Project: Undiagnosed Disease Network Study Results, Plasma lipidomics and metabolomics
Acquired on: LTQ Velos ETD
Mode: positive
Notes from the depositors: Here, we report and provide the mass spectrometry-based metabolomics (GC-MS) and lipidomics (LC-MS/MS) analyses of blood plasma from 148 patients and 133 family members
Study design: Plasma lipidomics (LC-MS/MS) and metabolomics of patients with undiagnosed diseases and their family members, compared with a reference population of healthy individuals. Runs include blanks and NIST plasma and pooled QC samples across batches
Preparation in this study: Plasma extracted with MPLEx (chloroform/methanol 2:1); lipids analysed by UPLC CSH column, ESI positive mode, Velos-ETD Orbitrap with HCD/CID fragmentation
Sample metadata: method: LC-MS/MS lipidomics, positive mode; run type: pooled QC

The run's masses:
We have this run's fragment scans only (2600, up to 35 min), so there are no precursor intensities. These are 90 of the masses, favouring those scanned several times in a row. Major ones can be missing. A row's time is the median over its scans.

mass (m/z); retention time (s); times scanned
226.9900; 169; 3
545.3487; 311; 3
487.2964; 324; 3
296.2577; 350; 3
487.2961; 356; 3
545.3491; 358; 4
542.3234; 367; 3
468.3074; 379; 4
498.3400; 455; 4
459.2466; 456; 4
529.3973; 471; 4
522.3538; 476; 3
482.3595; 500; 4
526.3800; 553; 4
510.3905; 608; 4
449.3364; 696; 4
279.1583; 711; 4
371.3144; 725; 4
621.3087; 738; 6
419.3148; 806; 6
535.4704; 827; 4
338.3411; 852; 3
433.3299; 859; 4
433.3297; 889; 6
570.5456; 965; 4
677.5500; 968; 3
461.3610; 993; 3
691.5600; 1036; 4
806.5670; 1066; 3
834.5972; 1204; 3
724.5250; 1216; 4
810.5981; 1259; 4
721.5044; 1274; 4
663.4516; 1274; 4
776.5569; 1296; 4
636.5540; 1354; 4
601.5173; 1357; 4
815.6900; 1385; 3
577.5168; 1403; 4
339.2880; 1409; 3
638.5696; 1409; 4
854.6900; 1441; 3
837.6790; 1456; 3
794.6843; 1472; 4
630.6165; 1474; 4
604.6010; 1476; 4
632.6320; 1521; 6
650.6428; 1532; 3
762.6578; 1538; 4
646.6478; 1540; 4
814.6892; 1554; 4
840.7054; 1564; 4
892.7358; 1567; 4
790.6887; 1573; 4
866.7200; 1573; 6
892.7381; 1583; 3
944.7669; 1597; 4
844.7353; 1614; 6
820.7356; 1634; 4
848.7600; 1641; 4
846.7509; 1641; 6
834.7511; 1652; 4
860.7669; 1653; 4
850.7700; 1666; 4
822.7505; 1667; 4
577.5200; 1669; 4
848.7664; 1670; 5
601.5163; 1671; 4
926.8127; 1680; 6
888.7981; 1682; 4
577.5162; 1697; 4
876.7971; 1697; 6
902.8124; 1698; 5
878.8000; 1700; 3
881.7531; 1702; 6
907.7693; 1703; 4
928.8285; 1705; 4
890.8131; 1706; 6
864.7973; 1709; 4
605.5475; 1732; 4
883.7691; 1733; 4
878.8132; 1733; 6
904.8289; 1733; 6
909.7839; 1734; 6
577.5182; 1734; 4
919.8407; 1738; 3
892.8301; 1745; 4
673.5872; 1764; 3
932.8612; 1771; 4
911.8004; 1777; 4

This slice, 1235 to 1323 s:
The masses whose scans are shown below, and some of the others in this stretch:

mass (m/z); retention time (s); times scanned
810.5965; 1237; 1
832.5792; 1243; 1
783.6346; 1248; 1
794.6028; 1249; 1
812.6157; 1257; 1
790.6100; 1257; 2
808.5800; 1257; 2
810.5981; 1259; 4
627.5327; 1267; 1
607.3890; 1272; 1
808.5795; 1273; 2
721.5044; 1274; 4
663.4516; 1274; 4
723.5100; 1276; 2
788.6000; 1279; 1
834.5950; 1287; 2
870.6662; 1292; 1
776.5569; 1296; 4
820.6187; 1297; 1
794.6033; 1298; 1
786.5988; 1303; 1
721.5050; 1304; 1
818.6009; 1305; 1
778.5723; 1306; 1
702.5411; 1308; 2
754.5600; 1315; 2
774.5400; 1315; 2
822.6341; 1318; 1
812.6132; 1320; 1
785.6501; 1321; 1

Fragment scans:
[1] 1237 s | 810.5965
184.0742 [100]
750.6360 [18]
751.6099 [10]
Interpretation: phosphatidylcholine; PC 38:4; C46H84NO8P; [M+H]+.

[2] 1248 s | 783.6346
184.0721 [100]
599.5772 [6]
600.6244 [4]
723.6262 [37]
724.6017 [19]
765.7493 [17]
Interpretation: [M+H]+ of SM 40:3;O2, C45H87N2O6P (rule-based lipid annotation).
Annotated peaks: 184.0721 C5H15NO4P+; 599.5772 C41H75O2+; 724.6017 C43H83NO5P+ loss of C2H5NO

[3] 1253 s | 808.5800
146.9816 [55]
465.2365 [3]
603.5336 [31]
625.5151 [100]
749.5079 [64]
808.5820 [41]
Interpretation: Ion formula probably C44H84NNaO8P+. Estimated probability 0.64. Class: Glycerophospholipids.
Annotated peaks: 146.9816 C2H5NaO4P+; 749.5079 C41H75NaO8P+ loss of C3H9N; 808.5820 precursor

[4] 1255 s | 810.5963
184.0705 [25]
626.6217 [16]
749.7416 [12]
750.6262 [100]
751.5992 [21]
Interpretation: Ion formula probably C46H85NO8P+. This scan alone may not settle the call.

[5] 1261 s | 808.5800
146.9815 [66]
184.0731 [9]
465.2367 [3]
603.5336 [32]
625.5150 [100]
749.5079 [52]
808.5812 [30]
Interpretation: Ion formula probably C44H84NNaO8P+. Estimated probability 0.64. Class: Glycerophospholipids.
Annotated peaks: 146.9815 C2H5NaO4P+; 749.5079 C41H75NaO8P+ loss of C3H9N; 808.5812 precursor

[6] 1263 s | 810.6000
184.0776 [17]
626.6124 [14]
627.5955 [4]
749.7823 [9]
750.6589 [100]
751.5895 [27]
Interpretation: Ion formula probably C46H85NO8P+. This scan alone may not settle the call. Some main peaks are unassigned, so the spectrum may be mixed.

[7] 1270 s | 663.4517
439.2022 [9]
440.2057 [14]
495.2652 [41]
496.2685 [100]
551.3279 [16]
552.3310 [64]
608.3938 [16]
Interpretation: Likely Tris(2,4-di-tert-butylphenyl)phosphate, CC(C)(C)c1ccc(OP(=O)(Oc2ccc(C(C)(C)C)cc2C(C)(C)C)Oc2ccc(C(C)(C)C)cc2C(C)(C)C)c(C(C)(C)C)c1 (C42H63O4P, [M+H]+).

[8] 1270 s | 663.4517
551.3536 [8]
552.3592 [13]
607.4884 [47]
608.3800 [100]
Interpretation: Ion formula C42H64O4P+; adduct and structure open. This scan alone may not settle the call. Some main peaks are unassigned, so the spectrum may be mixed.

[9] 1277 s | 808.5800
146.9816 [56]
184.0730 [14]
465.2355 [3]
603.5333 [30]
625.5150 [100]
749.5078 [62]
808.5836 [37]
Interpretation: Ion formula probably C44H84NNaO8P+. Estimated probability 0.64. Class: Glycerophospholipids.
Annotated peaks: 146.9816 C2H5NaO4P+; 749.5078 C41H75NaO8P+ loss of C3H9N; 808.5836 precursor

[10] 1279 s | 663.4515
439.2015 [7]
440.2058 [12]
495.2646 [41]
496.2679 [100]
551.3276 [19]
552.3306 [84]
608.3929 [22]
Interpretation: Likely Tris(2,4-di-tert-butylphenyl)phosphate, CC(C)(C)c1ccc(OP(=O)(Oc2ccc(C(C)(C)C)cc2C(C)(C)C)Oc2ccc(C(C)(C)C)cc2C(C)(C)C)c(C(C)(C)C)c1 (C42H63O4P, [M+H]+). Some main peaks are unassigned, so the spectrum may be mixed.

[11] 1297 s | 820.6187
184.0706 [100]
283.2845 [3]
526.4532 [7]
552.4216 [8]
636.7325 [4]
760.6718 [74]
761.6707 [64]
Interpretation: Ion formula probably C48H87NO7P+. Some main peaks are unassigned, so the spectrum may be mixed.

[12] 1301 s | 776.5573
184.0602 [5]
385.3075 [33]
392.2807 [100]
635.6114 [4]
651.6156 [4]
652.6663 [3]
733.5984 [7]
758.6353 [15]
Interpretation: Ion formula C45H79NO7P+; adduct and structure open. This scan alone may not settle the call.

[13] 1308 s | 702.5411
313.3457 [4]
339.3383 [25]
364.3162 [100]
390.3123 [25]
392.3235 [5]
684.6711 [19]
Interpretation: Ion formula probably C39H77NO7P+. This scan alone may not settle the call.

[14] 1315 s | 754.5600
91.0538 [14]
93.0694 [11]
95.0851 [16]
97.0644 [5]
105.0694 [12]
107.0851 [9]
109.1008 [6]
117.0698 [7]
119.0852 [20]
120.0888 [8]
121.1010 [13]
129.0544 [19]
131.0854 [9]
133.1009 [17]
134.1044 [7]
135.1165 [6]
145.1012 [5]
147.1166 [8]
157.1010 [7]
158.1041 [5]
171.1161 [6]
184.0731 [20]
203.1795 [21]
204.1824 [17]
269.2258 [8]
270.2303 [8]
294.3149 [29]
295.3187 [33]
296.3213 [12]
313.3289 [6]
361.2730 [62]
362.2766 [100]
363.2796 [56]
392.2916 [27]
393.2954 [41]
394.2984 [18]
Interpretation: Small ions: 171.1161 C13H15+, 157.1010 C12H13+, 147.1166 C11H15+, 135.1165 C10H15+, 133.1009 C10H13+, 131.0854 C10H11+, 129.0544 C6H9O3+, 121.1010 C9H13+, 119.0852 C9H11+, 117.0698 C9H9+, 109.1008 C8H13+, 107.0851 C8H11+, 105.0694 C8H9+, 95.0851 C7H11+, 93.0694 C7H9+, 91.0538 C7H7+. No confident formula. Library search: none.

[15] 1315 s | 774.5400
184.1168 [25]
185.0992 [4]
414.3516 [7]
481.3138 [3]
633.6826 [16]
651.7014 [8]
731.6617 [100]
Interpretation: Ion formula probably C45H77NO7P+. This scan alone may not settle the call. Some main peaks are unassigned, so the spectrum may be mixed.

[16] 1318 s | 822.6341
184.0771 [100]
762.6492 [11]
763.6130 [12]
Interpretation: Ion formula C48H89NO7P+; adduct and structure open.

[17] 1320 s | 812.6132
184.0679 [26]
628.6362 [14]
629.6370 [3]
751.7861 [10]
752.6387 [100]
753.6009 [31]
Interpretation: Ion formula probably C46H87NO8P+. This scan alone may not settle the call.

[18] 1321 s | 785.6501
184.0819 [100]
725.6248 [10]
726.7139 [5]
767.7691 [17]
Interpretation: Ion formula probably C45H90N2O6P+. This scan alone may not settle the call.

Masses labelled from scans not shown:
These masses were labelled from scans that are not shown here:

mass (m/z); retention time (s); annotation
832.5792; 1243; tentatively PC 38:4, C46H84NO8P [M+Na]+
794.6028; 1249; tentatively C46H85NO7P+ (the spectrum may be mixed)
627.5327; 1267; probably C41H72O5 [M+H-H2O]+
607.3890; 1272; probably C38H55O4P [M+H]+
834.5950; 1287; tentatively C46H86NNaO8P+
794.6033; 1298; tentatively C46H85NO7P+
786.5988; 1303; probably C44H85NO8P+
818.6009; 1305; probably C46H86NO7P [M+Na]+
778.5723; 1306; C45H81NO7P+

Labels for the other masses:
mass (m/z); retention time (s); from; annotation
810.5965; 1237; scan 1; PC 38:4, C46H84NO8P [M+H]+
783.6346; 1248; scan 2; SM 40:3;O2, C45H87N2O6P [M+H]+
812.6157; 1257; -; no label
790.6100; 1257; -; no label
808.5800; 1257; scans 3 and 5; tentatively C44H84NNaO8P+
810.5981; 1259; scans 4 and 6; tentatively C46H85NO8P+
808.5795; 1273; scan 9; tentatively C44H84NNaO8P+
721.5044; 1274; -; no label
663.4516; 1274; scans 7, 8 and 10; likely Tris(2,4-di-tert-butylphenyl)phosphate, C42H63O4P [M+H]+, usually a lab contaminant
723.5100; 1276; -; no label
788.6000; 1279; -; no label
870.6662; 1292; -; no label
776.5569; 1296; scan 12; probably C45H79NO7P+
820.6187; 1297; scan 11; tentatively C48H87NO7P+ (the spectrum may be mixed)
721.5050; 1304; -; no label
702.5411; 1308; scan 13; tentatively C39H77NO7P+
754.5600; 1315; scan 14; no label
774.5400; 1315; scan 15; tentatively C45H77NO7P+ (the spectrum may be mixed)
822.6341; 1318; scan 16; probably C48H89NO7P+
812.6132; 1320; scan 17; tentatively C46H87NO8P+
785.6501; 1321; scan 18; tentatively C45H90N2O6P+